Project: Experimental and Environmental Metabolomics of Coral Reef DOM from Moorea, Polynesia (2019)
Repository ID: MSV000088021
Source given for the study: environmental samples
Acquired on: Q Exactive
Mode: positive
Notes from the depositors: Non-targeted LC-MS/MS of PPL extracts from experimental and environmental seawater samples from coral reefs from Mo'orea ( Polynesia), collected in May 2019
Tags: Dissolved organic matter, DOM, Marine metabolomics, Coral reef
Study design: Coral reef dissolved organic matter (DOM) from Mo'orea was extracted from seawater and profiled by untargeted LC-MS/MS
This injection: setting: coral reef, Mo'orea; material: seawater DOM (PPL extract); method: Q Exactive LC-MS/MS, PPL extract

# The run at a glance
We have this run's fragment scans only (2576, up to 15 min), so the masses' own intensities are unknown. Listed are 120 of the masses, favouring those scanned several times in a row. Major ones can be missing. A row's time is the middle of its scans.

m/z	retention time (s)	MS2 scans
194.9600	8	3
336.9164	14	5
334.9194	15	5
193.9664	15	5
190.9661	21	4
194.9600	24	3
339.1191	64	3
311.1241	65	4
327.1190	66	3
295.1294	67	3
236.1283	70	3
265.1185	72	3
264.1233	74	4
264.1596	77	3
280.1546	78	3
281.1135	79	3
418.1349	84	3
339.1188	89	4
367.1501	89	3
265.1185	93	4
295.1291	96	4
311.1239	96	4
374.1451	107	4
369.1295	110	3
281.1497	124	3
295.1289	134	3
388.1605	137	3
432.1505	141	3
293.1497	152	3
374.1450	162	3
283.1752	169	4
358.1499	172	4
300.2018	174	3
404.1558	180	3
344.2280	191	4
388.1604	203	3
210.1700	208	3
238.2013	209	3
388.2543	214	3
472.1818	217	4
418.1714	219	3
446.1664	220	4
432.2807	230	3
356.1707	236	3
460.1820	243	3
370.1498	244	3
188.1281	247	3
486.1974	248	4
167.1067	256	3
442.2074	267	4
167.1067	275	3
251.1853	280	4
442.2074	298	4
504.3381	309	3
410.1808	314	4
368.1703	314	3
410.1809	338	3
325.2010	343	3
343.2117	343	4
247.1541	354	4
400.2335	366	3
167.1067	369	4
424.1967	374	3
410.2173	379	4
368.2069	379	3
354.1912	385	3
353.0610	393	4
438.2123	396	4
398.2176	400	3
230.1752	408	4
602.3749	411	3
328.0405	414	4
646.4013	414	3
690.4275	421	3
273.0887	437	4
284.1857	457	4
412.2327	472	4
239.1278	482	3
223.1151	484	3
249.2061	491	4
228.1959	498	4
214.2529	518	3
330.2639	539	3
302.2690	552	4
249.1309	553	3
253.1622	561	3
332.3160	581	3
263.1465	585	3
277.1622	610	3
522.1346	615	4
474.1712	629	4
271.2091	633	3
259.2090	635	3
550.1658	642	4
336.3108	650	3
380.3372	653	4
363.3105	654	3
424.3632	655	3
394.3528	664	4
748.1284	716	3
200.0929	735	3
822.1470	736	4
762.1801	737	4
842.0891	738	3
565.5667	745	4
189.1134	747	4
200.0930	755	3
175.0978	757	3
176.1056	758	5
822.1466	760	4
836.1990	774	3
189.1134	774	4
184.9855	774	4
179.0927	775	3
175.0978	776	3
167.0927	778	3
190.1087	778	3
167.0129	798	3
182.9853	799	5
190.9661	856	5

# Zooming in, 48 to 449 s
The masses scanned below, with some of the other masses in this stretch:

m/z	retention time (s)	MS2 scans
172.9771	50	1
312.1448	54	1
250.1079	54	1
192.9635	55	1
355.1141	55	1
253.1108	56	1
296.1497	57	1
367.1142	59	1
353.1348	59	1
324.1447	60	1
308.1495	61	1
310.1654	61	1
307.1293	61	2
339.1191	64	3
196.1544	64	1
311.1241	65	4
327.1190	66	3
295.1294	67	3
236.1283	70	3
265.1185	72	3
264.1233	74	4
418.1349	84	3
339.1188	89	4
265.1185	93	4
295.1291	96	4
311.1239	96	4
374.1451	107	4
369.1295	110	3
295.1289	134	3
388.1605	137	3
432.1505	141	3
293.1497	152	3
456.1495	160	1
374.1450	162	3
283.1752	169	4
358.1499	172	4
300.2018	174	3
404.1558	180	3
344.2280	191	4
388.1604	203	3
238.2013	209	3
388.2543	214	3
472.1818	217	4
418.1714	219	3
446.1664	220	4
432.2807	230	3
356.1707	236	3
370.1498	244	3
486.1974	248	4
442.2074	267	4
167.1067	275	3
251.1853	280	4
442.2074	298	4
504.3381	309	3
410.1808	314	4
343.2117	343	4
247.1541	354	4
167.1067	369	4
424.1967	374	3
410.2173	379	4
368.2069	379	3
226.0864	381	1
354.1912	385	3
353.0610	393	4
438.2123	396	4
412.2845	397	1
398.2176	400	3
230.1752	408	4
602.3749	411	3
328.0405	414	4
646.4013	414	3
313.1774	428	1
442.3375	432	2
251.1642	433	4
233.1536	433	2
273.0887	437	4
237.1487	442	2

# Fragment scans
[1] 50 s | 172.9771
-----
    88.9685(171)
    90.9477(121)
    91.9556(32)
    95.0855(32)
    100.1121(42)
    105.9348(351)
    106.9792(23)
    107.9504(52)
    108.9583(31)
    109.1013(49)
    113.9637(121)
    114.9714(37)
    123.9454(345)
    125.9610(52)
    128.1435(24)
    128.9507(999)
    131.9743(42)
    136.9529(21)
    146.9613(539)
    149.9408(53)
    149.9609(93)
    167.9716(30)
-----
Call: Reads as inorganic or metal-containing ion. Estimated probability 0.80.

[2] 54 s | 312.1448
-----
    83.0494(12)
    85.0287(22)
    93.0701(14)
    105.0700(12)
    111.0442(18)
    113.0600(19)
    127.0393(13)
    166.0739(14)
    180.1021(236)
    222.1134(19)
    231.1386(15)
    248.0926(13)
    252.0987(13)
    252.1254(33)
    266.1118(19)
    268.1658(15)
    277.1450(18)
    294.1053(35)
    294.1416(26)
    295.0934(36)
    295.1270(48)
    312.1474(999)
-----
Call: Losses from the precursor: C5H8O4 to 180.1021. By mass alone: 127.0393 C6H7O3+, 113.0600 C6H9O2+, 111.0442 C6H7O2+, 105.0700 C8H9+, 93.0701 C7H9+, 85.0287 C4H5O2+, 83.0494 C5H7O+. Tentative formulas, best first: C15H22NO6+ 0.27.

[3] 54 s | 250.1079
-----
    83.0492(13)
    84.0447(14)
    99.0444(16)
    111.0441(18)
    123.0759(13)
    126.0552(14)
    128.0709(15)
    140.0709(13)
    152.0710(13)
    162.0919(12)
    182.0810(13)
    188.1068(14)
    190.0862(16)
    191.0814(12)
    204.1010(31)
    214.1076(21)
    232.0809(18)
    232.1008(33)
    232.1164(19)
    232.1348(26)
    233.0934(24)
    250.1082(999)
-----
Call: Ion formula C13H16NO4+; adduct and structure open. A better scan would help confirm this. Estimated probability 0.97.
Assigned peaks:
  83.0492 = C5H7O+
  84.0447 = C4H6NO+
  99.0444 = C5H7O2+
  111.0441 = C6H7O2+
  126.0552 = C6H8NO2+
  128.0709 = C6H10NO2+
  140.0709 = C7H10NO2+
  152.0710 = C8H10NO2+ loss of C5H6O2
  162.0919 = C10H12NO+ loss of C3H4O3
  182.0810 = C9H12NO3+ loss of C4H4O
  188.1068 = C12H14NO+ loss of CH2O3
  190.0862 = C11H12NO2+ loss of C2H4O2
  204.1010 = C12H14NO2+ loss of CH2O2
  250.1082 = C13H16NO4+ (precursor)

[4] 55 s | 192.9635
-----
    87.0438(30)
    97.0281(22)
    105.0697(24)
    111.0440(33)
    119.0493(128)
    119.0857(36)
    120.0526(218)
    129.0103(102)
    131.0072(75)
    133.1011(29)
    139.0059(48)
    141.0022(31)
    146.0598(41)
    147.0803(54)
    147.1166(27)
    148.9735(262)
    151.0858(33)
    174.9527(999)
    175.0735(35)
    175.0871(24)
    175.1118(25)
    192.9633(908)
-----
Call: Losses from the precursor: H2O to 174.9527, CO2 to 148.9735.

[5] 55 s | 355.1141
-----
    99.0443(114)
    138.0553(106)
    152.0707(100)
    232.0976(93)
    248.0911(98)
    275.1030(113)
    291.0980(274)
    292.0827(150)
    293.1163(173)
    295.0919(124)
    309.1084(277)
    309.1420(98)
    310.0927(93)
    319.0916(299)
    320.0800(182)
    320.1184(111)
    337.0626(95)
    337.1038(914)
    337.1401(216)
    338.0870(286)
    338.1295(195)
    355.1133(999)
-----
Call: C15H19N2O8+; most likely C15H18N2O8 as [M+H]+. No structure assigned. Estimated probability 0.84.
Assigned peaks:
  99.0443 = C5H7O2+
  138.0553 = C7H8NO2+
  152.0707 = C8H10NO2+
  232.0976 = C13H14NO3+
  248.0911 = C13H14NO4+
  275.1030 = C14H15N2O4+ loss of CH4O4
  291.0980 = C14H15N2O5+ loss of CH2O2 + H2O
  292.0827 = C14H14NO6+ loss of CH5NO2
  295.0919 = C13H15N2O6+ loss of C2H4O2
  309.1084 = C14H17N2O6+ loss of CH2O2
  310.0927 = C14H16NO7+ loss of CH3NO
  319.0916 = C15H15N2O6+ loss of 2 H2O
  337.1038 = C15H17N2O7+ loss of H2O
  338.0870 = C15H16NO8+ loss of NH3
  355.1133 = C15H19N2O8+ (precursor)

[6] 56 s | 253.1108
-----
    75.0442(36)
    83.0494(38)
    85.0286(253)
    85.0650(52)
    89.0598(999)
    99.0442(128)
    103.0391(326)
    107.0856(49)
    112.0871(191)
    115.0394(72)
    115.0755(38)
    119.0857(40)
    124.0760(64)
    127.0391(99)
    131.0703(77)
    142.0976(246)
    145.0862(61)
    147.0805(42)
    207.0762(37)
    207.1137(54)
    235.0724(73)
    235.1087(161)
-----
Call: By mass alone: 145.0862 C7H13O3+, 142.0976 C6H12N3O+, 131.0703 C6H11O3+, 124.0760 C7H10NO+, 112.0871 C5H10N3+, 103.0391 C4H7O3+, 89.0598 C4H9O2+, 85.0650 C5H9O+.

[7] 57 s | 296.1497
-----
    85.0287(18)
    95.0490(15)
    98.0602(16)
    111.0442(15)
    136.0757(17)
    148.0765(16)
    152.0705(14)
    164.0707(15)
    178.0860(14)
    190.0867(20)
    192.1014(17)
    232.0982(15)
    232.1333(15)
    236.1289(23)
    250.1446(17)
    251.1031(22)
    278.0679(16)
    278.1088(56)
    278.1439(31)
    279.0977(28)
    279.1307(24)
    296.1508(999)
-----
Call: Ion formula probably C15H22NO5+. Another ion of the same compound would help confirm this. Estimated probability 0.89.
Assigned peaks:
  85.0287 = C4H5O2+
  95.0490 = C6H7O+
  98.0602 = C5H8NO+
  111.0442 = C6H7O2+
  136.0757 = C8H10NO+
  148.0765 = C9H10NO+
  152.0705 = C8H10NO2+
  164.0707 = C9H10NO2+
  178.0860 = C10H12NO2+
  190.0867 = C11H12NO2+
  192.1014 = C11H14NO2+
  232.1333 = C14H18NO2+ loss of CH2O2 + H2O
  236.1289 = C13H18NO3+ loss of C2H4O2
  250.1446 = C14H20NO3+ loss of CH2O2
  296.1508 = C15H22NO5+ (precursor)

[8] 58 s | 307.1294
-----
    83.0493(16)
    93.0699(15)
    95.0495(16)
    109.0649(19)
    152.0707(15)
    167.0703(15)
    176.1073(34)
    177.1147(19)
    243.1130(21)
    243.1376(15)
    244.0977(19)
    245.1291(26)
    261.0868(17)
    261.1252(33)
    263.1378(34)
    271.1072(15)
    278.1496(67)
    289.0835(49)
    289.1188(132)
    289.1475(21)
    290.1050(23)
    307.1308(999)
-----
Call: Ion formula probably C15H19N2O5+. A better scan would help confirm this. Estimated probability 0.79.
Assigned peaks:
  83.0493 = C5H7O+
  93.0699 = C7H9+
  95.0495 = C6H7O+
  109.0649 = C7H9O+
  152.0707 = C8H10NO2+
  167.0703 = C9H11O3+
  176.1073 = C11H14NO+
  177.1147 = C11H15NO+•
  243.1130 = C14H15N2O2+ loss of CH2O2 + H2O
  244.0977 = C14H14NO3+ loss of CH5NO2
  245.1291 = C14H17N2O2+ loss of CH2O3
  261.0868 = C13H13N2O4+ loss of C2H6O
  271.1072 = C15H15N2O3+ loss of 2 H2O
  289.1188 = C15H17N2O4+ loss of H2O
  307.1308 = C15H19N2O5+ (precursor)

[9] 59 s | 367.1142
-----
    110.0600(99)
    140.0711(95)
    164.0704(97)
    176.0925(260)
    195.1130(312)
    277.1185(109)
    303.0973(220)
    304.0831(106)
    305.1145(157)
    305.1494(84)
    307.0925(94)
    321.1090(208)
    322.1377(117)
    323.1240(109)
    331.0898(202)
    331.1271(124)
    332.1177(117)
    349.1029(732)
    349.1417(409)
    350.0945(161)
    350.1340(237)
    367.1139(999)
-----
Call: Ion formula probably C16H19N2O8+. Estimated probability 0.64.
Assigned peaks:
  110.0600 = C6H8NO+
  140.0711 = C7H10NO2+
  164.0704 = C9H10NO2+
  176.0925 = C7H14NO4+
  195.1130 = C10H15N2O2+
  277.1185 = C14H17N2O4+ loss of C2H2O4
  303.0973 = C15H15N2O5+ loss of CH2O2 + H2O
  307.0925 = C14H15N2O6+ loss of C2H4O2
  321.1090 = C15H17N2O6+ loss of CH2O2
  323.1240 = C15H19N2O6+ loss of CO2
  349.1029 = C16H17N2O7+ loss of H2O
  367.1139 = C16H19N2O8+ (precursor)

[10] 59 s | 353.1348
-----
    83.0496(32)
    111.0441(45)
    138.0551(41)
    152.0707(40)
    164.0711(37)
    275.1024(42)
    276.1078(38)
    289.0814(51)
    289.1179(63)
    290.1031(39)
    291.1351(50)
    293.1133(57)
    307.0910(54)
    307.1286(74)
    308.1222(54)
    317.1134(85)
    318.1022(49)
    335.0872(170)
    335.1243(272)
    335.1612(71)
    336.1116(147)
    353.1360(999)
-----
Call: Ion formula probably C16H21N2O7+. Estimated probability 0.85.
Assigned peaks:
  83.0496 = C5H7O+
  111.0441 = C6H7O2+
  138.0551 = C7H8NO2+
  152.0707 = C8H10NO2+
  164.0711 = C9H10NO2+
  275.1024 = C14H15N2O4+ loss of C2H6O3
  276.1078 = C11H18NO7+ loss of C5H3N
  289.0814 = C14H13N2O5+
  289.1179 = C15H17N2O4+ loss of CH2O2 + H2O
  290.1031 = C15H16NO5+ loss of CH5NO2
  291.1351 = C15H19N2O4+ loss of CH2O3
  293.1133 = C14H17N2O5+ loss of C2H4O2
  307.1286 = C15H19N2O5+ loss of CH2O2
  317.1134 = C16H17N2O5+ loss of 2 H2O
  335.1243 = C16H19N2O6+ loss of H2O
  353.1360 = C16H21N2O7+ (precursor)

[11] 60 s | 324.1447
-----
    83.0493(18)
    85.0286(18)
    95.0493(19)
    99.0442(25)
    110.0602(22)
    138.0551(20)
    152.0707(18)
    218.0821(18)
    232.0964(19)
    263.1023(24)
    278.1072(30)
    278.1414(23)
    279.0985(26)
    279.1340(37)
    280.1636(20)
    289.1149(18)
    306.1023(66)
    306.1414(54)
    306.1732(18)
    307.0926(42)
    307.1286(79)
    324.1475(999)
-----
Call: By mass alone: 152.0707 C8H10NO2+, 138.0551 C7H8NO2+, 110.0602 C6H8NO+, 99.0442 C5H7O2+, 95.0493 C6H7O+, 85.0286 C4H5O2+, 83.0493 C5H7O+.

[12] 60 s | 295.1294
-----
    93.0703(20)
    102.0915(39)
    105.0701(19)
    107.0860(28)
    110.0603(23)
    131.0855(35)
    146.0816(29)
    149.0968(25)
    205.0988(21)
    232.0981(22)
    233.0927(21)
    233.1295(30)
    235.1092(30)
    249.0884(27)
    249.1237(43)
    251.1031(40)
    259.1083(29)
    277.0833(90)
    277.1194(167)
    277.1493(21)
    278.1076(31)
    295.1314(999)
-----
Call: Losses from the precursor: H2O to 277.1194, 2 H2O to 259.1083, CH2O2 to 249.1237, C2H4O2 to 235.1092. By mass alone: 146.0816 C6H12NO3+, 131.0855 C10H11+, 110.0603 C6H8NO+, 107.0860 C8H11+, 105.0701 C8H9+, 102.0915 C5H12NO+, 93.0703 C7H9+.

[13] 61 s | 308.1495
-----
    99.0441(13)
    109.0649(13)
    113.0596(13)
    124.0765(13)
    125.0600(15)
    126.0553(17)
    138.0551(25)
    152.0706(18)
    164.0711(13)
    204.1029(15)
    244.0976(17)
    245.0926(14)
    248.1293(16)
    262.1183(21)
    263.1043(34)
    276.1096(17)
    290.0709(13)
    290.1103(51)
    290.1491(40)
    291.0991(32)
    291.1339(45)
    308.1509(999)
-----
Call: Ion formula probably C16H22NO5+. Estimated probability 0.54.
Assigned peaks:
  99.0441 = C5H7O2+
  109.0649 = C7H9O+
  113.0596 = C6H9O2+
  124.0765 = C7H10NO+
  125.0600 = C7H9O2+
  126.0553 = C6H8NO2+
  138.0551 = C7H8NO2+
  152.0706 = C8H10NO2+
  164.0711 = C9H10NO2+
  204.1029 = C12H14NO2+
  244.0976 = C14H14NO3+
  308.1509 = C16H22NO5+ (precursor)

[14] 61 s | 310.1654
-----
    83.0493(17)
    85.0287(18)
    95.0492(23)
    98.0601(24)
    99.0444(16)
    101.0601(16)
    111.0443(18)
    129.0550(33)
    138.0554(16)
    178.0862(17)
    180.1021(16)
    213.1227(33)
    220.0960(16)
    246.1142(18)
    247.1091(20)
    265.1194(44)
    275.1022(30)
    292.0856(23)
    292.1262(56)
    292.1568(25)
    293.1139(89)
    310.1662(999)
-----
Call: Ion formula probably C16H24NO5+. Another ion of the same compound would help confirm this.

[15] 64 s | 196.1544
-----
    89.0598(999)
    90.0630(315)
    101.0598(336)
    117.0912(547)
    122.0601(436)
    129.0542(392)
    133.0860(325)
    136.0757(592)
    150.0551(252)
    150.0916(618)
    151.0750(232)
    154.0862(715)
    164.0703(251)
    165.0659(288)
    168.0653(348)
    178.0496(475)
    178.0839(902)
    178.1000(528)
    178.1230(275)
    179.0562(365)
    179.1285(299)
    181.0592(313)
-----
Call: Ion formula probably C8H22NO4+. A better scan would help confirm this.

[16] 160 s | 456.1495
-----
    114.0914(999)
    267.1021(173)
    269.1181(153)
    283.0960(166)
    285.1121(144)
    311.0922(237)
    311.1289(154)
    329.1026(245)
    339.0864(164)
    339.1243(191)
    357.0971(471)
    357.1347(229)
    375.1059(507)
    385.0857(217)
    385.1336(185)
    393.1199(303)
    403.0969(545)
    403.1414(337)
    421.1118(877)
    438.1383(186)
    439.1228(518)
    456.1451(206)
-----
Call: Ion formula C20H26NO11+; adduct and structure open. Estimated probability 0.91.
Assigned peaks:
  267.1021 = C17H15O3+
  269.1181 = C17H17O3+
  283.0960 = C17H15O4+
  285.1121 = C17H17O4+
  311.0922 = C18H15O5+
  311.1289 = C19H19O4+
  329.1026 = C18H17O6+
  339.0864 = C19H15O6+
  357.0971 = C19H17O7+
  421.1118 = C20H21O10+ loss of H2O + NH3
  438.1383 = C20H24NO10+ loss of H2O
  439.1228 = C20H23O11+ loss of NH3
  456.1451 = C20H26NO11+ (precursor)

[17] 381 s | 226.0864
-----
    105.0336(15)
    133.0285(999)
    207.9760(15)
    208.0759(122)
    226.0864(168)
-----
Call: C14H12NO2+; most likely C14H11NO2 as [M+H]+. No structure assigned. Estimated probability 0.97.
Assigned peaks:
  133.0285 = C8H5O2+ loss of C6H7N
  208.0759 = C14H10NO+ loss of H2O
  226.0864 = C14H12NO2+ (precursor)

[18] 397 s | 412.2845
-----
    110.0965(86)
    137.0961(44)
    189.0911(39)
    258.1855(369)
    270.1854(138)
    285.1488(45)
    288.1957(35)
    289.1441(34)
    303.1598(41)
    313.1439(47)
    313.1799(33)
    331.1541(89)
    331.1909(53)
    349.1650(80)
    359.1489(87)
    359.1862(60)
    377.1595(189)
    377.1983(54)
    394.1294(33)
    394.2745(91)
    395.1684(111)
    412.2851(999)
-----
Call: Ion formula C26H38NO3+; adduct and structure open. Estimated probability 0.97.
Assigned peaks:
  110.0965 = C7H12N+
  137.0961 = C9H13O+
  189.0911 = C12H13O2+
  258.1855 = C17H24NO+
  270.1854 = C18H24NO+
  285.1488 = C18H21O3+
  288.1957 = C18H26NO2+
  313.1799 = C20H25O3+ loss of C6H13N
  394.2745 = C26H36NO2+ loss of H2O
  412.2851 = C26H38NO3+ (precursor)

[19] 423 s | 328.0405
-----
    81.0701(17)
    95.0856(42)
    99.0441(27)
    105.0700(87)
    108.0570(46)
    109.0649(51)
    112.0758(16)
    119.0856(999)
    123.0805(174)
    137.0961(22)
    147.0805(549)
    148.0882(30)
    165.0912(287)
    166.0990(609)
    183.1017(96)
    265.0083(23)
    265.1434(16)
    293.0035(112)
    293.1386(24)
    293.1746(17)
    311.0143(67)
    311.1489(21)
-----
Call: Losses from the precursor: H2O + NH3 to 293.0035. By mass alone: 123.0805 C8H11O+, 119.0856 C9H11+, 109.0649 C7H9O+, 105.0700 C8H9+. Tentative formulas, best first: C14H15ClNO4S+ 0.39.

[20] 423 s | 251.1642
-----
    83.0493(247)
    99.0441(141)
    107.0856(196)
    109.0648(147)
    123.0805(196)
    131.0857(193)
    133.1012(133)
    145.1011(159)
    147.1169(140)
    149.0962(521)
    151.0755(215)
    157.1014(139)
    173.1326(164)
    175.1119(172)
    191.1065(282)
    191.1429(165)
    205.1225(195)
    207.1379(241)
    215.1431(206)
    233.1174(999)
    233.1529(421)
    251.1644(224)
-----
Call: C15H23O3+; most likely C15H22O3 as [M+H]+. No structure assigned. Estimated probability 1.00.
Chance of each structure for C15H22O3 [M+H]+:
  2-cis,4-trans-xanthoxin, CC(C=CC12OC1(C)CC(O)CC2(C)C)=CC=O: 12%
  CC(C)=C1C(=O)CC2(C)C3CCC(C)C(O)(O3)C12: 5%
  CC1COC23CCC(=O)C1C2(C)C(C)CC(=O)C3: 4%
  Cladosacid, CC(=CC(=O)O)CCC1C(C)=CC(=O)CC1(C)C: 3%
  something else: 76%
Assigned peaks:
  83.0493 = C5H7O+
  99.0441 = C5H7O2+
  107.0856 = C8H11+
  109.0648 = C7H9O+
  123.0805 = C8H11O+
  131.0857 = C10H11+
  133.1012 = C10H13+
  145.1011 = C11H13+
  147.1169 = C11H15+
  149.0962 = C10H13O+
  151.0755 = C9H11O2+
  157.1014 = C12H13+
  173.1326 = C13H17+ loss of C2H6O3
  175.1119 = C12H15O+ loss of C3H8O2
  191.1065 = C12H15O2+ loss of C3H8O
  191.1429 = C13H19O+ loss of C2H4O2
  205.1225 = C13H17O2+ loss of C2H6O
  207.1379 = C13H19O2+ loss of C2H4O
  215.1431 = C15H19O+ loss of 2 H2O
  233.1529 = C15H21O2+ loss of H2O
  251.1644 = C15H23O3+ (precursor)

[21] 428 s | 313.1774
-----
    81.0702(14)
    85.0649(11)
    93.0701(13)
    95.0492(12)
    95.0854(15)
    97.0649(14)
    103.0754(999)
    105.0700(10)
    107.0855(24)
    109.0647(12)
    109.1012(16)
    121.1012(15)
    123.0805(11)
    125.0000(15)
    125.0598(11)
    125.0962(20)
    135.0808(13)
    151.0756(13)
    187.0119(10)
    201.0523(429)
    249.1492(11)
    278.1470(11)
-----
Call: Ion formula C18H26NaO3+; adduct and structure open. Another ion of the same compound would help confirm this. Estimated probability 0.97.
Assigned peaks:
  103.0754 = C5H11O2+
  201.0523 = C10H10NaO3+

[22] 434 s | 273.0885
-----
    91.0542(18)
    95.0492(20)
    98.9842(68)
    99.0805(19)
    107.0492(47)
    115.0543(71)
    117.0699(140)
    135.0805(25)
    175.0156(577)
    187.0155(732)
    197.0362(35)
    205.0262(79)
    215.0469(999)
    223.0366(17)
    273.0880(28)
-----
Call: Ion formula probably C12H18O5P+. Estimated probability 0.78.
Assigned peaks:
  98.9842 = H4O4P+
  107.0492 = C7H7O+
  115.0543 = C9H7+
  117.0699 = C9H9+
  175.0156 = C6H8O4P+ loss of C6H10O
  187.0155 = C7H8O4P+ loss of C5H10O
  205.0262 = C7H10O5P+ loss of C5H8
  215.0469 = C9H12O4P+ loss of C3H6O
  273.0880 = C12H18O5P+ (precursor)

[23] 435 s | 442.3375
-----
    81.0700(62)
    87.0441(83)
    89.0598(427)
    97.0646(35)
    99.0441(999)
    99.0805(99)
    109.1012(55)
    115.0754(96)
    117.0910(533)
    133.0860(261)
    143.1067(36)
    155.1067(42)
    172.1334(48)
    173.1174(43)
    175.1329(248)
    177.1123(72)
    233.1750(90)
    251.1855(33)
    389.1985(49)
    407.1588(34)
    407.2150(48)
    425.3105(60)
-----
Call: Tentatively PPG (7), CC(O)COC(C)COC(C)COC(C)COC(C)COC(C)COC(C)CO or a related isomer (C21H44O8, [M+NH4]+). Estimated probability 0.56.
Assigned peaks:
  81.0700 = C6H9+
  87.0441 = C4H7O2+
  89.0598 = C4H9O2+
  99.0441 = C5H7O2+
  99.0805 = C6H11O+
  109.1012 = C8H13+
  115.0754 = C6H11O2+
  117.0910 = C6H13O2+
  133.0860 = C6H13O3+
  155.1067 = C9H15O2+
  172.1334 = C9H18NO2+
  173.1174 = C9H17O3+
  175.1329 = C9H19O3+
  177.1123 = C8H17O4+
  233.1750 = C12H25O4+
  425.3105 = C21H45O8+ loss of NH3

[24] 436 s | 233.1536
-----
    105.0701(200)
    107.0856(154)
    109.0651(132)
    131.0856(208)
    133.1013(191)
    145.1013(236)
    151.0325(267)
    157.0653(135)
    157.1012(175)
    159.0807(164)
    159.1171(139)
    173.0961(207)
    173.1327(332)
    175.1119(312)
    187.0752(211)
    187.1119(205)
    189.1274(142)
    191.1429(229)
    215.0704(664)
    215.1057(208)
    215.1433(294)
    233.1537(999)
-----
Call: Ion formula C15H21O2+; adduct and structure open. Estimated probability 1.00.
Assigned peaks:
  105.0701 = C8H9+
  107.0856 = C8H11+
  109.0651 = C7H9O+
  131.0856 = C10H11+
  133.1013 = C10H13+
  145.1013 = C11H13+ loss of C4H8O2
  157.1012 = C12H13+ loss of C3H8O2
  159.0807 = C11H11O+ loss of C4H10O
  159.1171 = C12H15+ loss of C3H6O2
  173.0961 = C12H13O+ loss of C3H8O
  173.1327 = C13H17+ loss of C2H4O2
  175.1119 = C12H15O+ loss of C3H6O
  187.1119 = C13H15O+ loss of C2H6O
  189.1274 = C13H17O+ loss of C2H4O
  191.1429 = C13H19O+ loss of C2H2O
  215.1433 = C15H19O+ loss of H2O
  233.1537 = C15H21O2+ (precursor)

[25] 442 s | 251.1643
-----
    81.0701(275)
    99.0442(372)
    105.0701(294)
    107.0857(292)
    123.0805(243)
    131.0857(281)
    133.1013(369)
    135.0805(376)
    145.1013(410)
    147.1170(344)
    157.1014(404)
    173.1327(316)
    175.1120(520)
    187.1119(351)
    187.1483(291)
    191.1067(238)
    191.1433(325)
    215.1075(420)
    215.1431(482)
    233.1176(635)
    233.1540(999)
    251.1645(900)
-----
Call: C15H23O3+; most likely C15H22O3 as [M+H]+. No structure assigned. Estimated probability 0.87.
Assigned peaks:
  81.0701 = C6H9+
  99.0442 = C5H7O2+
  105.0701 = C8H9+
  107.0857 = C8H11+
  123.0805 = C8H11O+
  131.0857 = C10H11+
  133.1013 = C10H13+
  135.0805 = C9H11O+
  145.1013 = C11H13+
  147.1170 = C11H15+
  157.1014 = C12H13+
  173.1327 = C13H17+ loss of C2H6O3
  175.1120 = C12H15O+ loss of C3H8O2
  187.1119 = C13H15O+
  187.1483 = C14H19+ loss of CH2O2 + H2O
  191.1067 = C12H15O2+ loss of C3H8O
  191.1433 = C13H19O+ loss of C2H4O2
  215.1431 = C15H19O+ loss of 2 H2O
  233.1540 = C15H21O2+ loss of H2O
  251.1645 = C15H23O3+ (precursor)

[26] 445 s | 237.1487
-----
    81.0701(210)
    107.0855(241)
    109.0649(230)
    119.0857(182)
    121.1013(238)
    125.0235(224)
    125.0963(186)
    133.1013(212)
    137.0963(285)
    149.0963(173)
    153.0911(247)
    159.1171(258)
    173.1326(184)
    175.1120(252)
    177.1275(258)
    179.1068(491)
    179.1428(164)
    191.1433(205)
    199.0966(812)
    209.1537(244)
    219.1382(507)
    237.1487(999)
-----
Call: Ion formula C14H21O3+; adduct and structure open. Estimated probability 1.00.
Assigned peaks:
  81.0701 = C6H9+
  107.0855 = C8H11+
  109.0649 = C7H9O+
  119.0857 = C9H11+
  121.1013 = C9H13+
  125.0235 = C6H5O3+
  125.0963 = C8H13O+
  133.1013 = C10H13+
  137.0963 = C9H13O+
  149.0963 = C10H13O+ loss of C4H8O2
  153.0911 = C9H13O2+ loss of C5H8O
  159.1171 = C12H15+ loss of C2H6O3
  173.1326 = C13H17+ loss of CH2O2 + H2O
  175.1120 = C12H15O+ loss of C2H6O2
  177.1275 = C12H17O+ loss of C2H4O2
  179.1068 = C11H15O2+ loss of C3H6O
  179.1428 = C12H19O+ loss of C2H2O2
  191.1433 = C13H19O+ loss of CH2O2
  209.1537 = C13H21O2+ loss of CO
  219.1382 = C14H19O2+ loss of H2O
  237.1487 = C14H21O3+ (precursor)

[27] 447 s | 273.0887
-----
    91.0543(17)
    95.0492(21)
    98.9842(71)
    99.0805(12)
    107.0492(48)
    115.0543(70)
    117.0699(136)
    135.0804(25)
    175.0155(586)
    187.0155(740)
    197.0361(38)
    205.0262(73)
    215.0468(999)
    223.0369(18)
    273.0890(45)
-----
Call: Ion formula probably C12H18O5P+. Estimated probability 0.78.
Assigned peaks:
  98.9842 = H4O4P+
  107.0492 = C7H7O+
  115.0543 = C9H7+
  117.0699 = C9H9+
  175.0155 = C6H8O4P+ loss of C6H10O
  187.0155 = C7H8O4P+ loss of C5H10O
  205.0262 = C7H10O5P+ loss of C5H8
  215.0468 = C9H12O4P+ loss of C3H6O
  273.0890 = C12H18O5P+ (precursor)

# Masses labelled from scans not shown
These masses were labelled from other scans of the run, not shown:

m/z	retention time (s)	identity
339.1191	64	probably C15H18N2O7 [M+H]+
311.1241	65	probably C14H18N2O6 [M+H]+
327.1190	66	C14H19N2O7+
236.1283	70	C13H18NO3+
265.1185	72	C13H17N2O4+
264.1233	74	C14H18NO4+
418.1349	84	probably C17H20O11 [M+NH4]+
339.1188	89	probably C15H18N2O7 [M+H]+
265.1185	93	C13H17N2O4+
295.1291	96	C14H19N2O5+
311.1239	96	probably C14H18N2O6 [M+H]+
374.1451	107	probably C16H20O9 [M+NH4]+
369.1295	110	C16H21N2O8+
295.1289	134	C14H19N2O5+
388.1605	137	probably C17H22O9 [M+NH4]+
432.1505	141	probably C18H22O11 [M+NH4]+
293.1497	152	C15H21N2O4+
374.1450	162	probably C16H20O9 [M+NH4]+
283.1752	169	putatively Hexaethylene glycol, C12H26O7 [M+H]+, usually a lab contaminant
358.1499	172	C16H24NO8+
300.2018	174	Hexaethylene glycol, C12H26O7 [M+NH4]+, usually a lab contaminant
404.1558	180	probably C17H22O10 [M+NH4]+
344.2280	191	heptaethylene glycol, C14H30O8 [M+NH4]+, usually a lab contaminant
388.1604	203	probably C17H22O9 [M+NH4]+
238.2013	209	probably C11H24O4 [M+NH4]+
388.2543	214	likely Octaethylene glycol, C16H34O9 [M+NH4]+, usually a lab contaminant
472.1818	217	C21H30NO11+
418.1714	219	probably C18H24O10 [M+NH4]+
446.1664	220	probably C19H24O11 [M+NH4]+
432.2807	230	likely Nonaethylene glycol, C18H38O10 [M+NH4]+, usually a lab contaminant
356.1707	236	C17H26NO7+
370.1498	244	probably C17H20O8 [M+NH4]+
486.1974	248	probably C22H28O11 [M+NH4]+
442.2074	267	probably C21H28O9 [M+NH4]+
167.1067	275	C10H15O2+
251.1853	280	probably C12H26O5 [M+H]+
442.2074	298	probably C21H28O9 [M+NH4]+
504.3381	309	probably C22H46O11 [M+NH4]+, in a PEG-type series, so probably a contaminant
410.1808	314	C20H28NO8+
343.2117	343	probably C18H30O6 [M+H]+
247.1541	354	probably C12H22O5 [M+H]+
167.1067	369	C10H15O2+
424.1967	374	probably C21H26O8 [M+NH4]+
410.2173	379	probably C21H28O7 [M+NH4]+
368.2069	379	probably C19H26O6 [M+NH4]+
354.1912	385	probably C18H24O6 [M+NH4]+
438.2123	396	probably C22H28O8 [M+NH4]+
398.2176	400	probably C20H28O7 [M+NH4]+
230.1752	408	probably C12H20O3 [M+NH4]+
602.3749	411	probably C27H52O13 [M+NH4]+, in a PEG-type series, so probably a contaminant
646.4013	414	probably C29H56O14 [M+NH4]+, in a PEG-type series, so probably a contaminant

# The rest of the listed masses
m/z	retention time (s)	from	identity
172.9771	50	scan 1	probably an inorganic or metal-containing ion
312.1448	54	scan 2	unknown
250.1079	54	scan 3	probably C13H16NO4+
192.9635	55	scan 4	unknown
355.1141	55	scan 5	probably C15H18N2O8 [M+H]+
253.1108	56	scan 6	unknown
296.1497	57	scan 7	tentatively C15H22NO5+
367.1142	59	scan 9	tentatively C16H19N2O8+
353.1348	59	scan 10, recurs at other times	tentatively C16H21N2O7+ (perhaps background, or a peak's tail)
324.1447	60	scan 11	unknown
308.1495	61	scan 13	tentatively C16H22NO5+
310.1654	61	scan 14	tentatively C16H24NO5+
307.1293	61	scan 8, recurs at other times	tentatively C15H19N2O5+ (perhaps background, or a peak's tail)
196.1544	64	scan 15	tentatively C8H22NO4+
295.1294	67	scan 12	unknown
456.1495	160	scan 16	C20H26NO11+
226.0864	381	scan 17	probably C14H11NO2 [M+H]+
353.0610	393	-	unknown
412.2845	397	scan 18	C26H38NO3+
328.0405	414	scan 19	unknown
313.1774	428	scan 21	probably C18H26NaO3+
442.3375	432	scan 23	tentatively PPG (7) or an isomer, C21H44O8 [M+NH4]+, usually a lab contaminant
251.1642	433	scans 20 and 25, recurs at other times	probably C15H22O3 [M+H]+ (perhaps background, or a peak's tail)
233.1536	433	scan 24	C15H21O2+
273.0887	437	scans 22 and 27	tentatively C12H18O5P+
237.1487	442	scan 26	C14H21O3+